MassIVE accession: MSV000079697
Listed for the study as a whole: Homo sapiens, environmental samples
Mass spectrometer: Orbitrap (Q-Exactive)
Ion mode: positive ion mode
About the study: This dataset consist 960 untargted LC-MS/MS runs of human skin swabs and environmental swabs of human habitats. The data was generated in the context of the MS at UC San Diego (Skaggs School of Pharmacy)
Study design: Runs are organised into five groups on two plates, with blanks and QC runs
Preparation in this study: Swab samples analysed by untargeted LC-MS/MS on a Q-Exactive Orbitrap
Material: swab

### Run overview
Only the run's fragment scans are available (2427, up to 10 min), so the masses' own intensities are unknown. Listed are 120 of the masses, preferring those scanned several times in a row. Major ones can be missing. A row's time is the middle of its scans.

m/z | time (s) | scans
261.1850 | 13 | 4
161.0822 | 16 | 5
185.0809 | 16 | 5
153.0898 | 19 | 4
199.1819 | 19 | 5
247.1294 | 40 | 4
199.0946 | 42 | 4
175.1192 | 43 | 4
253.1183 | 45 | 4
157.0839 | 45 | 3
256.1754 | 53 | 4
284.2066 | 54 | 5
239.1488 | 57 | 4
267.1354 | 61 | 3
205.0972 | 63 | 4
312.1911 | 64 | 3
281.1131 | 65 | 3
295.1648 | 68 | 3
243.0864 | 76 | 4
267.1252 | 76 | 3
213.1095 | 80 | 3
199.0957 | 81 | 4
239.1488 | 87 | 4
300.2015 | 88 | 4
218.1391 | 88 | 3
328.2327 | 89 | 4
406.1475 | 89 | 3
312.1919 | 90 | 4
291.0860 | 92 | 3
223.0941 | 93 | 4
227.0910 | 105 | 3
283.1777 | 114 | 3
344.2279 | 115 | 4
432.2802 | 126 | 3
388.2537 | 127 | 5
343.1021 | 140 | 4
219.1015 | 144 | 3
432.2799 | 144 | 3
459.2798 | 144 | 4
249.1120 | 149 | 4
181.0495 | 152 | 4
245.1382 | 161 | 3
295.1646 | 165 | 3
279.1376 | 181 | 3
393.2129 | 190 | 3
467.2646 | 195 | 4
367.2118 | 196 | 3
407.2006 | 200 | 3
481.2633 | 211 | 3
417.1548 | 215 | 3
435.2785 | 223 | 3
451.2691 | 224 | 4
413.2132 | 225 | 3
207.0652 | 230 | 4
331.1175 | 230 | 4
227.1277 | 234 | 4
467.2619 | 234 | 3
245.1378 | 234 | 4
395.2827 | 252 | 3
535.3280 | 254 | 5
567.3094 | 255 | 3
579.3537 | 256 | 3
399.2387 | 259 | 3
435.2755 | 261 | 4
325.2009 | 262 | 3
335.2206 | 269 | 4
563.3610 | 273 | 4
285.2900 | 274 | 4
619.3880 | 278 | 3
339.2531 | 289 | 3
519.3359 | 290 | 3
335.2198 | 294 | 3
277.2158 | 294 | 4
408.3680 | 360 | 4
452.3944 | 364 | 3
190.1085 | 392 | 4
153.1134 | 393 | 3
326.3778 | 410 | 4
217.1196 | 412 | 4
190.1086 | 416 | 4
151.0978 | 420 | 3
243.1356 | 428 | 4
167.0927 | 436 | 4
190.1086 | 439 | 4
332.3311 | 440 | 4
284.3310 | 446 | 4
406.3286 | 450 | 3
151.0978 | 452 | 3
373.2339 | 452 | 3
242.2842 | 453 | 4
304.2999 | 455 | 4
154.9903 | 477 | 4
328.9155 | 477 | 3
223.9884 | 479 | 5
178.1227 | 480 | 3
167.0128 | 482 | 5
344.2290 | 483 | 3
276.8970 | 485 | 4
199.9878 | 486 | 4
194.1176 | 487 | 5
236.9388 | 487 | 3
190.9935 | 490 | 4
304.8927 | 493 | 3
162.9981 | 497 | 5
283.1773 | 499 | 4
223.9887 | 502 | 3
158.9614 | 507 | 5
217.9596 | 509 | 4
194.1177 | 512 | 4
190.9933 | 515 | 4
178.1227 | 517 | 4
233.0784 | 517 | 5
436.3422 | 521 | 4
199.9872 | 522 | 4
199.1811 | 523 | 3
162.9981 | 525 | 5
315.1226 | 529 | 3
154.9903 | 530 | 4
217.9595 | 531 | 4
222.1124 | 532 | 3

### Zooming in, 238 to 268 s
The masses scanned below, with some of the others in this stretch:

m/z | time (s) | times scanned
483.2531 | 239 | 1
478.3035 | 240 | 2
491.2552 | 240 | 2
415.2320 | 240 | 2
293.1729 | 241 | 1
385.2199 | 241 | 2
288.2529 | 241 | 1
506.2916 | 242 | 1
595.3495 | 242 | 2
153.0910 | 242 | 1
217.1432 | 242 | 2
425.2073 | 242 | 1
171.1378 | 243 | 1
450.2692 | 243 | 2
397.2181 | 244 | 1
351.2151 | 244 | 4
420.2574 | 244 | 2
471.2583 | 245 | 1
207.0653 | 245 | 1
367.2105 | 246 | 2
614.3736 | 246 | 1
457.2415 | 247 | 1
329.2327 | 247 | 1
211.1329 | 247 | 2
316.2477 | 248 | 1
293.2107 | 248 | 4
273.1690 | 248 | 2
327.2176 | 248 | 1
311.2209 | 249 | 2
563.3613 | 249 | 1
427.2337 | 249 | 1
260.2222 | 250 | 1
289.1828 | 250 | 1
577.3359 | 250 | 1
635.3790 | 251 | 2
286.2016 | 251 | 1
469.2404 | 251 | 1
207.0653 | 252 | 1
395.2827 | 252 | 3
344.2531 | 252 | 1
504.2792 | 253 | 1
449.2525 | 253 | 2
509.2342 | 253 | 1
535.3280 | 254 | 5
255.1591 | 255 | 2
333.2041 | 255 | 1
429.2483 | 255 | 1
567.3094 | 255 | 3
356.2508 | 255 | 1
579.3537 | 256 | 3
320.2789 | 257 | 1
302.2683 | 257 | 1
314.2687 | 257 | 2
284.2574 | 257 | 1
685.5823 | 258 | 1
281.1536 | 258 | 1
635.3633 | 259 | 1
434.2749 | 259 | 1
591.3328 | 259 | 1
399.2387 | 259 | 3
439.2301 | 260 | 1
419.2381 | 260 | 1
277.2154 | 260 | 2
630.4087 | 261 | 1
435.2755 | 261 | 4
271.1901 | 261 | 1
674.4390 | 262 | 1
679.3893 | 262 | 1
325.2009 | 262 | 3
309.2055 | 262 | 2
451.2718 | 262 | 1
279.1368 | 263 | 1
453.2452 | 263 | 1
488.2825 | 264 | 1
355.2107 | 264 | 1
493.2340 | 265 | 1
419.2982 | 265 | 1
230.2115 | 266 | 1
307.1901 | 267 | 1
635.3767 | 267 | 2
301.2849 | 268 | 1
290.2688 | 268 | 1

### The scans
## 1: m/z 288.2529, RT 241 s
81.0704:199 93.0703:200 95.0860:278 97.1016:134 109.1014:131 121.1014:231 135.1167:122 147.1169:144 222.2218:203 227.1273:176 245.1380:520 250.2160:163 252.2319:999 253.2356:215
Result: C16H34NO3+; most likely C16H33NO3 as [M+H]+. No structure assigned.
Peak assignments:
81.0704 C6H9+
93.0703 C7H9+
95.0860 C7H11+
97.1016 C7H13+
109.1014 C8H13+
121.1014 C9H13+
135.1167 C10H15+
147.1169 C11H15+
222.2218 C15H28N+
252.2319 C16H30NO+ (loss of 2 H2O)

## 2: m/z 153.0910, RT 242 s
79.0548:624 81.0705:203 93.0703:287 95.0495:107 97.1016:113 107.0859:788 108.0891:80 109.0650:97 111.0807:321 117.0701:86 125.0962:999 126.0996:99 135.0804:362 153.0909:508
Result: The ion is C9H13O2+. Possibly formed in the source.
Peak assignments:
79.0548 C6H7+ (loss of C3H6O2)
81.0705 C6H9+ (loss of C3H4O2)
93.0703 C7H9+ (loss of C2H4O2)
95.0495 C6H7O+ (loss of C3H6O)
97.1016 C7H13+ (loss of C2O2)
107.0859 C8H11+ (loss of CH2O2)
109.0650 C7H9O+ (loss of C2H4O)
111.0807 C7H11O+ (loss of C2H2O)
117.0701 C9H9+ (loss of 2 H2O)
125.0962 C8H13O+ (loss of CO)
135.0804 C9H11O+ (loss of H2O)
153.0909 C9H13O2+ (precursor)

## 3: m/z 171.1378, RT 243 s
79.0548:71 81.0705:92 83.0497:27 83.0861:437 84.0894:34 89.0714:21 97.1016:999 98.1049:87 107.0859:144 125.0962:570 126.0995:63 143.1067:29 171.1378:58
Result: The ion is C10H19O2+. Likely class: Fatty Acyls. Possibly formed in the source.
Peak assignments:
79.0548 C6H7+
81.0705 C6H9+ (loss of C4H10O2)
83.0861 C6H11+ (loss of C4H8O2)
97.1016 C7H13+ (loss of C3H6O2)
107.0859 C8H11+
125.0962 C8H13O+ (loss of C2H6O)
171.1378 C10H19O2+ (precursor)

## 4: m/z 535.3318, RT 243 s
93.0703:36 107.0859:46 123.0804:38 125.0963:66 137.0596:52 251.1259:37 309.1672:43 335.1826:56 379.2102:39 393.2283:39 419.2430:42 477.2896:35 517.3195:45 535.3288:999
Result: Formula C26H40F2N8O2 ([M+H]+), rings plus double bonds: 10. No structure assigned.
Peak assignments:
123.0804 C8H11O+
125.0963 C8H13O+
137.0596 C8H9O2+
309.1672 C18H23F2O2+
393.2283 C18H28FN7O2+•
419.2430 C20H30FN7O2+•
477.2896 C23H35F2N8O+ (loss of C3H6O)
517.3195 C26H39F2N8O+ (loss of H2O)
535.3288 C26H41F2N8O2+ (precursor)

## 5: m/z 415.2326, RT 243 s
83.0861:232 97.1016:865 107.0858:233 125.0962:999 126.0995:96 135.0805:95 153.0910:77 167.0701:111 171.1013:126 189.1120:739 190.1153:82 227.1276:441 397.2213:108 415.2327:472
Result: The ion is C21H35O8+.
Peak assignments:
83.0861 C6H11+
97.1016 C7H13+
107.0858 C8H11+
125.0962 C8H13O+
135.0805 C9H11O+
153.0910 C9H13O2+
167.0701 C9H11O3+
171.1013 C9H15O3+
189.1120 C9H17O4+
227.1276 C12H19O4+
397.2213 C21H33O7+ (loss of H2O)
415.2327 C21H35O8+ (precursor)

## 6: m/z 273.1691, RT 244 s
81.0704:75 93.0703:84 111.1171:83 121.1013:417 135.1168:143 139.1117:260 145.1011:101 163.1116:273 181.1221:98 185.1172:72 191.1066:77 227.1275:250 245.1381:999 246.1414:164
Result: C14H25O5+; most likely C14H24O5 as [M+H]+. No structure assigned.
Peak assignments:
81.0704 C6H9+
93.0703 C7H9+
111.1171 C8H15+
121.1013 C9H13+
135.1168 C10H15+
139.1117 C9H15O+
145.1011 C11H13+
163.1116 C11H15O+
181.1221 C11H17O2+ (loss of C3H8O3)
185.1172 C10H17O3+ (loss of C4H8O2)
191.1066 C12H15O2+
227.1275 C12H19O4+ (loss of C2H6O)
245.1381 C12H21O5+ (loss of C2H4)

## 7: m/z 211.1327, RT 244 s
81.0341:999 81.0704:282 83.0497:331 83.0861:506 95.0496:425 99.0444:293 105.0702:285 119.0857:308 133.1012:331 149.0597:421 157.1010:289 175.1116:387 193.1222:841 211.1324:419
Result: The ion is C12H19O3+.
Peak assignments:
81.0341 C5H5O+
81.0704 C6H9+
83.0497 C5H7O+
83.0861 C6H11+
95.0496 C6H7O+
99.0444 C5H7O2+
105.0702 C8H9+
119.0857 C9H11+ (loss of C3H8O3)
133.1012 C10H13+ (loss of C2H6O3)
149.0597 C9H9O2+
157.1010 C12H13+ (loss of 3 H2O)
175.1116 C12H15O+ (loss of 2 H2O)
193.1222 C12H17O2+ (loss of H2O)
211.1324 C12H19O3+ (precursor)

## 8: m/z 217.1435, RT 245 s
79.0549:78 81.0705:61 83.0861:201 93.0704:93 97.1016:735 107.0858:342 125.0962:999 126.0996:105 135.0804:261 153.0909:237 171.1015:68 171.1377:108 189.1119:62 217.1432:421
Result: The ion is C11H21O4+.
Peak assignments:
79.0549 C6H7+
81.0705 C6H9+
83.0861 C6H11+
93.0704 C7H9+
97.1016 C7H13+
107.0858 C8H11+
125.0962 C8H13O+ (loss of C3H8O3)
135.0804 C9H11O+
153.0909 C9H13O2+
171.1015 C9H15O3+ (loss of C2H6O)
171.1377 C10H19O2+ (loss of CH2O2)
189.1119 C9H17O4+ (loss of C2H4)
217.1432 C11H21O4+ (precursor)

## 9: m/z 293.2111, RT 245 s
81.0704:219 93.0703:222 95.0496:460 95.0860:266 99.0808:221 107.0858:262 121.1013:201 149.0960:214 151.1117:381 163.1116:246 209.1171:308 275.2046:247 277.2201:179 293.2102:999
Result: The ion is C18H29O3+.
Peak assignments:
81.0704 C6H9+
93.0703 C7H9+
95.0496 C6H7O+
95.0860 C7H11+
99.0808 C6H11O+
107.0858 C8H11+
121.1013 C9H13+
149.0960 C10H13O+
151.1117 C10H15O+
163.1116 C11H15O+
209.1171 C12H17O3+ (loss of C6H12)
293.2102 C18H29O3+ (precursor)

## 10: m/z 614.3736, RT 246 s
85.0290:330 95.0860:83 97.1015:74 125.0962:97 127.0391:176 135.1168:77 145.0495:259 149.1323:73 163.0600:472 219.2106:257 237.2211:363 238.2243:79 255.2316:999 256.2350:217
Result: C28H56NO13+; most likely C28H52O13 as [M+NH4]+. No structure assigned.
Peak assignments:
85.0290 C4H5O2+
95.0860 C7H11+
97.1015 C7H13+
125.0962 C8H13O+
127.0391 C6H7O3+
135.1168 C10H15+
145.0495 C6H9O4+
149.1323 C11H17+
163.0600 C6H11O5+
219.2106 C16H27+
237.2211 C16H29O+
255.2316 C16H31O2+

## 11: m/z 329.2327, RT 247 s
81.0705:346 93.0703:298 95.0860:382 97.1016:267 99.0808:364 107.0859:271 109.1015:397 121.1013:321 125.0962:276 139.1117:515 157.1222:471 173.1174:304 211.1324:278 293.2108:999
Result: C18H33O5+; most likely C18H32O5 as [M+H]+. No structure assigned.
Peak assignments:
81.0705 C6H9+
93.0703 C7H9+
95.0860 C7H11+
97.1016 C7H13+
99.0808 C6H11O+
107.0859 C8H11+
109.1015 C8H13+
121.1013 C9H13+
125.0962 C8H13O+
139.1117 C9H15O+
157.1222 C9H17O2+
173.1174 C9H17O3+
211.1324 C12H19O3+
293.2108 C18H29O3+ (loss of 2 H2O)

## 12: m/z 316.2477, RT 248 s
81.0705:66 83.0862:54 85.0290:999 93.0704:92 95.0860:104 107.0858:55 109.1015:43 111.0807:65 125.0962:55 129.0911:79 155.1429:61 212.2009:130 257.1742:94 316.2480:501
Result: Lipid: CAR 10:0 (C17H33NO4, [M+H]+).
Peak assignments:
81.0705 C6H9+
83.0862 C6H11+
85.0290 C4H5O2+
93.0704 C7H9+
95.0860 C7H11+
107.0858 C8H11+
109.1015 C8H13+
111.0807 C7H11O+
125.0962 C8H13O+
129.0911 C7H13O2+
155.1429 C10H19O+
212.2009 C13H26NO+
257.1742 C14H25O4+ (loss of C3H9N)
316.2480 C17H34NO4+ (precursor)

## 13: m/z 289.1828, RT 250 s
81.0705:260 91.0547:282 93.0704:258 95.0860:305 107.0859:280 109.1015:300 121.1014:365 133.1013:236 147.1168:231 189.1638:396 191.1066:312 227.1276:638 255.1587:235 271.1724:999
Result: Neutral losses: H2O to 271.1724. Fragments with one fitting formula: 109.1015 C8H13+, 95.0860 C7H11+, 81.0705 C6H9+. Formula: undetermined. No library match.

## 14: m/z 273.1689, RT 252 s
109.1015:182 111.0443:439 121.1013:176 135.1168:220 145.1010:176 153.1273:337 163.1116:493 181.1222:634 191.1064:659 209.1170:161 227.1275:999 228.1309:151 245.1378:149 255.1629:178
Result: C14H25O5+; most likely C14H24O5 as [M+H]+. No structure assigned.
Peak assignments:
109.1015 C8H13+
111.0443 C6H7O2+
121.1013 C9H13+
135.1168 C10H15+
145.1010 C11H13+
153.1273 C10H17O+
163.1116 C11H15O+
181.1222 C11H17O2+ (loss of C3H8O3)
191.1064 C12H15O2+
209.1170 C12H17O3+
227.1275 C12H19O4+ (loss of C2H6O)
245.1378 C12H21O5+ (loss of C2H4)

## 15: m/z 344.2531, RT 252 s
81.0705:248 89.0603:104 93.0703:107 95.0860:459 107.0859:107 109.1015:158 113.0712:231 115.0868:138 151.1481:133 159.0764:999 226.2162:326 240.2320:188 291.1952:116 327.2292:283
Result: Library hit: CCCCCCCCCCC(=O)NC(CCCNC(N)=O)C(=O)O; C17H33N3O4; [M+H]+. The spectrum does not place double bonds or branches.
Peak assignments:
81.0705 C6H9+
93.0703 C7H9+
95.0860 C7H11+
107.0859 C8H11+
109.1015 C8H13+
113.0712 C5H9N2O+
115.0868 C5H11N2O+
151.1481 C11H19+
159.0764 C6H11N2O3+
226.2162 C14H28NO+
240.2320 C15H30NO+
327.2292 C17H31N2O4+ (loss of NH3)

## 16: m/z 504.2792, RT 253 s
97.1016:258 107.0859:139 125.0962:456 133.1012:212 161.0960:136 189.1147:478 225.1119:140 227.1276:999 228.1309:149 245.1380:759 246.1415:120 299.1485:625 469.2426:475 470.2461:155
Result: Tentative composition C24H42NO10+. This ion alone may not settle the call.
Peak assignments:
97.1016 C7H13+
107.0859 C8H11+
125.0962 C8H13O+
133.1012 C10H13+
161.0960 C11H13O+
189.1147 C12H15NO+•
225.1119 C12H17O4+
227.1276 C12H19O4+
245.1380 C12H21O5+
299.1485 C15H23O6+
469.2426 C24H37O9+ (loss of H2O + NH3)

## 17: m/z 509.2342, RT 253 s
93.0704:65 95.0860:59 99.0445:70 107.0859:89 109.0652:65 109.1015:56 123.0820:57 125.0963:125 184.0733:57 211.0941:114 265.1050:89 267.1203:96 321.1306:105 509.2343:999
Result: Fragments with one fitting formula: 109.1015 C8H13+, 109.0652 C7H9O+, 107.0859 C8H11+, 99.0445 C5H7O2+, 95.0860 C7H11+, 93.0704 C7H9+. Formula: undetermined. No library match.

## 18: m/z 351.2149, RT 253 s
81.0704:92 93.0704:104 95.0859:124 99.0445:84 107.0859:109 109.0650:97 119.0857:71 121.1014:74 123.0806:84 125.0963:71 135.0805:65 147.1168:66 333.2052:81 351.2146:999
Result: C20H31O5+; most likely C20H30O5 as [M+H]+. No structure assigned.
Peak assignments:
81.0704 C6H9+
93.0704 C7H9+
95.0859 C7H11+
99.0445 C5H7O2+
107.0859 C8H11+
109.0650 C7H9O+
119.0857 C9H11+
121.1014 C9H13+
123.0806 C8H11O+
125.0963 C8H13O+
135.0805 C9H11O+
147.1168 C11H15+
333.2052 C20H29O4+ (loss of H2O)
351.2146 C20H31O5+ (precursor)

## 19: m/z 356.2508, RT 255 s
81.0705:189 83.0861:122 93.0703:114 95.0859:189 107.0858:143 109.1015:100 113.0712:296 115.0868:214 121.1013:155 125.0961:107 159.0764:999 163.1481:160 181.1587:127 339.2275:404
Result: Fragments with one fitting formula: 121.1013 C9H13+, 115.0868 C5H11N2O+, 113.0712 C5H9N2O+, 109.1015 C8H13+, 107.0858 C8H11+, 95.0859 C7H11+, 93.0703 C7H9+, 83.0861 C6H11+, 81.0705 C6H9+. Formula candidates: C16H35N3NaO4+ 0.10. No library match.

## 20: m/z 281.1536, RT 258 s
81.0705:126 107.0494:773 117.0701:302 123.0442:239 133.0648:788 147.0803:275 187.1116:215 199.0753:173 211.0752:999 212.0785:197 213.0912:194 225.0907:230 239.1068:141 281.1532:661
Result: C19H21O2+; most likely C19H20O2 as [M+H]+. No structure assigned.
Peak assignments:
81.0705 C6H9+
107.0494 C7H7O+
117.0701 C9H9+
123.0442 C7H7O2+
133.0648 C9H9O+
147.0803 C10H11O+
187.1116 C13H15O+ (loss of C6H6O)
199.0753 C13H11O2+ (loss of C6H10)
211.0752 C14H11O2+ (loss of C5H10)
213.0912 C14H13O2+ (loss of C5H8)
225.0907 C15H13O2+ (loss of C4H8)
239.1068 C16H15O2+ (loss of C3H6)
281.1532 C19H21O2+ (precursor)
Candidates for C19H20O2 [M+H]+, with the chance of each:
0.46 Oc1ccc2cc1Oc1ccc(cc1)CCCC=CCC2
0.54 something else

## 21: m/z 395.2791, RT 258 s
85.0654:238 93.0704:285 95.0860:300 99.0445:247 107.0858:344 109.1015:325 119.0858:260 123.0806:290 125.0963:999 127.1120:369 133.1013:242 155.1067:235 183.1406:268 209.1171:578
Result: Tentative composition C23H39O5+. The call may need more than this one scan.
Peak assignments:
85.0654 C5H9O+
93.0704 C7H9+
95.0860 C7H11+
99.0445 C5H7O2+
107.0858 C8H11+
109.1015 C8H13+
119.0858 C9H11+
123.0806 C8H11O+
125.0963 C8H13O+
127.1120 C8H15O+
133.1013 C10H13+
155.1067 C9H15O2+
209.1171 C12H17O3+

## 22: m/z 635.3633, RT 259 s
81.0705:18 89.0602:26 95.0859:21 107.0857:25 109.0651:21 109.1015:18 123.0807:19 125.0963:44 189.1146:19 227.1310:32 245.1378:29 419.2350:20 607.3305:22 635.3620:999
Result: Fragments with one fitting formula: 123.0807 C8H11O+, 109.1015 C8H13+, 109.0651 C7H9O+, 107.0857 C8H11+, 95.0859 C7H11+, 89.0602 C4H9O2+, 81.0705 C6H9+. Often a marker: 89.0602 (polyethylene glycol unit); isomers are possible. Formula: undetermined. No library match.

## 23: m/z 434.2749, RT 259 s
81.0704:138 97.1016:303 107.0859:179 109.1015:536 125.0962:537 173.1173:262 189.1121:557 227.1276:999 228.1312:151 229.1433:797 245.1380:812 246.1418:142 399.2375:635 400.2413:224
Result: C21H40NO8+; most likely C21H36O8 as [M+NH4]+. No structure assigned.
Peak assignments:
81.0704 C6H9+
97.1016 C7H13+
107.0859 C8H11+
109.1015 C8H13+
125.0962 C8H13O+
173.1173 C9H17O3+
189.1121 C9H17O4+
227.1276 C12H19O4+
229.1433 C12H21O4+
245.1380 C12H21O5+
399.2375 C21H35O7+ (loss of H2O + NH3)

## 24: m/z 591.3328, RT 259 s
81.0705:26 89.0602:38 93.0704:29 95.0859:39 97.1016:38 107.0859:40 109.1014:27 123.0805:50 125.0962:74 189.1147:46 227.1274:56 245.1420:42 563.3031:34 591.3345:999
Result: Tentative composition C29H51O12+. This ion alone may not settle the call.
Peak assignments:
81.0705 C6H9+
89.0602 C4H9O2+
93.0704 C7H9+
95.0859 C7H11+
97.1016 C7H13+
107.0859 C8H11+
109.1014 C8H13+
123.0805 C8H11O+
125.0962 C8H13O+
227.1274 C12H19O4+
591.3345 C29H51O12+ (precursor)

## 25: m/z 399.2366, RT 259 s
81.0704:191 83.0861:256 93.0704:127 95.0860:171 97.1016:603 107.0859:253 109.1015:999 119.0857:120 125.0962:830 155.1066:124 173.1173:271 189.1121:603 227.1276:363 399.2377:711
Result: Elutes with scan 23, and the two masses fit one molecule, C21H36O8, as [M+NH4]+ there and [M+H-H2O]+ here. The ion is then C21H35O7+.
Peak assignments:
81.0704 C6H9+
83.0861 C6H11+
93.0704 C7H9+
95.0860 C7H11+
97.1016 C7H13+
107.0859 C8H11+
109.1015 C8H13+
119.0857 C9H11+
125.0962 C8H13O+
155.1066 C9H15O2+
173.1173 C9H17O3+
189.1121 C9H17O4+
227.1276 C12H19O4+
399.2377 C21H35O7+ (precursor)

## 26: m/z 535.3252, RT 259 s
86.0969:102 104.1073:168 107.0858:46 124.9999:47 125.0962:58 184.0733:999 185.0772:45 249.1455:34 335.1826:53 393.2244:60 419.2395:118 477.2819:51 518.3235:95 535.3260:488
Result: Fragments with one fitting formula: 104.1073 C5H14NO+, 86.0969 C5H12N+. Often a marker: 104.1073 (choline); isomers are possible. Formula: undetermined. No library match.

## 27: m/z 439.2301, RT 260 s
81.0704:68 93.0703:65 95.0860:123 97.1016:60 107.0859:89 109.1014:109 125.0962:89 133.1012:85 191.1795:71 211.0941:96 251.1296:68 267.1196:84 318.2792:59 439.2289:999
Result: Elutes with scan 23, and the two masses fit one molecule, C21H36O8, as [M+NH4]+ there and [M+Na]+ here. So this ion is probably C21H36NaO8+.
Peak assignments:
81.0704 C6H9+
93.0703 C7H9+
95.0860 C7H11+
97.1016 C7H13+
107.0859 C8H11+
109.1014 C8H13+
125.0962 C8H13O+
133.1012 C10H13+
191.1795 C14H23+
211.0941 C9H16NaO4+
267.1196 C12H20NaO5+
439.2289 C21H36NaO8+ (precursor)

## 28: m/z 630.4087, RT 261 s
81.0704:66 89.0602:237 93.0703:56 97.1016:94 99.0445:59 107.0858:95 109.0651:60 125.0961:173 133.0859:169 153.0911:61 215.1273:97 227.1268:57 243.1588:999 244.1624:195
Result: Fragments with one fitting formula: 109.0651 C7H9O+, 107.0858 C8H11+, 99.0445 C5H7O2+, 97.1016 C7H13+, 93.0703 C7H9+, 89.0602 C4H9O2+, 81.0704 C6H9+. Often a marker: 89.0602 (polyethylene glycol unit); isomers are possible. Formula: undetermined. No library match.

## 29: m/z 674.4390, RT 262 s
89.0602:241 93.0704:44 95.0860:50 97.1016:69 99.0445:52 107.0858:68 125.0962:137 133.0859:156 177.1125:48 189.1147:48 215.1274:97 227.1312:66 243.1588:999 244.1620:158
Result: Fragments with one fitting formula: 107.0858 C8H11+, 99.0445 C5H7O2+, 97.1016 C7H13+, 89.0602 C4H9O2+. Often a marker: 89.0602 (polyethylene glycol unit); isomers are possible. Formula: undetermined. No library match.

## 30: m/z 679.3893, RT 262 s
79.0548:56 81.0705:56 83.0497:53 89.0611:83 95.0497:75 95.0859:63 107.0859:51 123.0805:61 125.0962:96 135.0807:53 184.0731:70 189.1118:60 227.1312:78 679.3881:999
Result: Fragments with one fitting formula: 107.0859 C8H11+, 95.0859 C7H11+, 95.0497 C6H7O+, 83.0497 C5H7O+, 81.0705 C6H9+, 79.0548 C6H7+. Formula: undetermined. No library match.

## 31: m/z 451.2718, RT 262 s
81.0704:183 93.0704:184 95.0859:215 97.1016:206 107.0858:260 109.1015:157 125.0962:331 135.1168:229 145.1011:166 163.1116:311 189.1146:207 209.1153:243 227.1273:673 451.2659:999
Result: Fragments with one fitting formula: 145.1011 C11H13+, 135.1168 C10H15+, 109.1015 C8H13+, 107.0858 C8H11+, 97.1016 C7H13+, 95.0859 C7H11+, 93.0704 C7H9+, 81.0704 C6H9+. Formula candidates: C26H35N4O3+ 0.11. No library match.

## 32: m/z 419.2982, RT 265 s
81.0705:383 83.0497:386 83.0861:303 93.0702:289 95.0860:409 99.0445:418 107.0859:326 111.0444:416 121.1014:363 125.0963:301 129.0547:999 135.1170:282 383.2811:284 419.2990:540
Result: Fragments with one fitting formula: 135.1170 C10H15+, 121.1014 C9H13+, 111.0444 C6H7O2+, 107.0859 C8H11+, 99.0445 C5H7O2+, 95.0860 C7H11+, 93.0702 C7H9+, 83.0861 C6H11+, 83.0497 C5H7O+, 81.0705 C6H9+. Formula candidates: C22H43O7+ 0.42. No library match.

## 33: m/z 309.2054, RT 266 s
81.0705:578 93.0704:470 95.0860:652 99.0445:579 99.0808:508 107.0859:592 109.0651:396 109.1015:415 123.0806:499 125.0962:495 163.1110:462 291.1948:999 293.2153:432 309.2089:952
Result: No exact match. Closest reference: FA 18:3;O2 ([M+H-H2O]+ 293.2111), shifted by +15.9949 (+O). That gives C18H29O4+. The scaffold is a hypothesis.
Peak assignments:
81.0705 C6H9+
93.0704 C7H9+
95.0860 C7H11+
99.0445 C5H7O2+
99.0808 C6H11O+
107.0859 C8H11+
109.0651 C7H9O+
109.1015 C8H13+
123.0806 C8H11O+
125.0962 C8H13O+
163.1110 C11H15O+
291.1948 C18H27O3+ (loss of H2O)
309.2089 C18H29O4+ (precursor)

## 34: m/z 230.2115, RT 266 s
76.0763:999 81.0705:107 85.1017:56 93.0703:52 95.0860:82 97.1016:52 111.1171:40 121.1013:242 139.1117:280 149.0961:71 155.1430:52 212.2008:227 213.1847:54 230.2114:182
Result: C13H28NO2+; most likely C13H27NO2 as [M+H]+. No structure assigned. Likely class: Fatty Acyls.
Peak assignments:
76.0763 C3H10NO+
81.0705 C6H9+
85.1017 C6H13+
93.0703 C7H9+
95.0860 C7H11+
97.1016 C7H13+
121.1013 C9H13+
155.1430 C10H19O+ (loss of C3H9NO)
212.2008 C13H26NO+ (loss of H2O)
213.1847 C13H25O2+ (loss of NH3)
230.2114 C13H28NO2+ (precursor)
Candidates for C13H27NO2 [M+H]+, with the chance of each:
0.38 N-(2-hydroxypropyl)decanamide, CCCCCCCCCC(=O)NCC(C)O
0.62 something else

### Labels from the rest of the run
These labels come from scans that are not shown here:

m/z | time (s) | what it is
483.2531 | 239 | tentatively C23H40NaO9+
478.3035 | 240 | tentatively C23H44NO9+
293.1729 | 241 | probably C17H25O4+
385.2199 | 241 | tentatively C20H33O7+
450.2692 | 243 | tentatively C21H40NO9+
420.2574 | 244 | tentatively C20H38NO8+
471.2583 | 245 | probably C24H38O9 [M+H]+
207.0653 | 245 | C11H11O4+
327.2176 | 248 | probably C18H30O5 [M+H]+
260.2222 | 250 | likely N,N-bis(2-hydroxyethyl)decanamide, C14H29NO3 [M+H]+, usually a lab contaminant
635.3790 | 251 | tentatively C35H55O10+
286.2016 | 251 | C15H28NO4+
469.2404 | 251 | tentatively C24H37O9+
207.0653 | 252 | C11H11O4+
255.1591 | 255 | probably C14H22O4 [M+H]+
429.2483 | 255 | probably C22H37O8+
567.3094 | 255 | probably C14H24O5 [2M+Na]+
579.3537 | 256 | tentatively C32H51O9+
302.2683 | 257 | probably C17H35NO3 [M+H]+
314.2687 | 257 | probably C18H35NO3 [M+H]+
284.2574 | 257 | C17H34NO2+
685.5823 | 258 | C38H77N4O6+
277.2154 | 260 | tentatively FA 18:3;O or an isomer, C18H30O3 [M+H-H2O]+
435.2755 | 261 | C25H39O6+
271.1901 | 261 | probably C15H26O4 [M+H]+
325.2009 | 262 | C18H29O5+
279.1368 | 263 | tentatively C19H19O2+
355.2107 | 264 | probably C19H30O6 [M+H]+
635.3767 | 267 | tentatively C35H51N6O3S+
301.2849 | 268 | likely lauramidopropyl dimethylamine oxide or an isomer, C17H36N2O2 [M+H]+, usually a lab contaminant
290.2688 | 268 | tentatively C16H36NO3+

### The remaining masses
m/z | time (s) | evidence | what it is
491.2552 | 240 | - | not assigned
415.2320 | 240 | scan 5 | C21H35O8+
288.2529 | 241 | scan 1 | probably C16H33NO3 [M+H]+
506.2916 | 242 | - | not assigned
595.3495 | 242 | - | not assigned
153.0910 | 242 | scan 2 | C9H13O2+
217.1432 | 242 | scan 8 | C11H21O4+
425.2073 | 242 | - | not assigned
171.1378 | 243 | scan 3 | C10H19O2+
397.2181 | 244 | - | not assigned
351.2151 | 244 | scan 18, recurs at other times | probably C20H30O5 [M+H]+ (perhaps background, or a peak's tail)
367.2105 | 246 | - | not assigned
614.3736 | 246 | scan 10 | probably C28H52O13 [M+NH4]+
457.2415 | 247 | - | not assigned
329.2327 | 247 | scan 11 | probably C18H32O5 [M+H]+
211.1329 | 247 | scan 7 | C12H19O3+
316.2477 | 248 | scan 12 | CAR 10:0, C17H33NO4 [M+H]+
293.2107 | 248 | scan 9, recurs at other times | C18H29O3+ (perhaps background, or a peak's tail)
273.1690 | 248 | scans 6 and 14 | probably C14H24O5 [M+H]+
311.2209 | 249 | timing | probably [M+H-H2O]+ of the molecule that gives 329.2327 (C18H32O5)
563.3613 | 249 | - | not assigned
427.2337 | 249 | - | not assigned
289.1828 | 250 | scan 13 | not assigned
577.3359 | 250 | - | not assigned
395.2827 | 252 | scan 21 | tentatively C23H39O5+
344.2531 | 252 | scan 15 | putatively CCCCCCCCCCC(=O)NC(CCCNC(N)=O)C(=O)O or an isomer, C17H33N3O4 [M+H]+
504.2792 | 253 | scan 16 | tentatively C24H42NO10+
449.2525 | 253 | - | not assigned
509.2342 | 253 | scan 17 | not assigned
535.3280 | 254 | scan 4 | probably C26H40F2N8O2 [M+H]+
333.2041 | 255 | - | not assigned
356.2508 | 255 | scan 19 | not assigned
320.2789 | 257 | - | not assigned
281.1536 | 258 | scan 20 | probably C19H20O2 [M+H]+
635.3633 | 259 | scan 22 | not assigned
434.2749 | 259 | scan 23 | probably C21H36O8 [M+NH4]+
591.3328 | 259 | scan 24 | tentatively C29H51O12+
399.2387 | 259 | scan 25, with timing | probably [M+H-H2O]+ of the molecule that gives 434.2749 (C21H36O8)
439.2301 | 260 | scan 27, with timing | probably [M+Na]+ of the molecule that gives 434.2749 (C21H36O8)
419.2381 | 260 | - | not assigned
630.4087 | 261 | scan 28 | not assigned
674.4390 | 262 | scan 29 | not assigned
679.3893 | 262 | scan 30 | not assigned
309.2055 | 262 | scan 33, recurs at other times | C18H29O4+ (perhaps background, or a peak's tail)
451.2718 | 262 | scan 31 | not assigned
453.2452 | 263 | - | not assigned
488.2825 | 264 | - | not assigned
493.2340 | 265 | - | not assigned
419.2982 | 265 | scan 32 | not assigned
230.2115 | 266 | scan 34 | probably C13H27NO2 [M+H]+
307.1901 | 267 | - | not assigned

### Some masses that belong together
- At 247 s, 2 masses probably come from one molecule, C18H32O5: 329.2327 [M+H]+ and 311.2209 [M+H-H2O]+.
- At 259 s, 3 masses probably come from one molecule, C21H36O8: 434.2749 [M+NH4]+, 439.2301 [M+Na]+ and 399.2387 [M+H-H2O]+.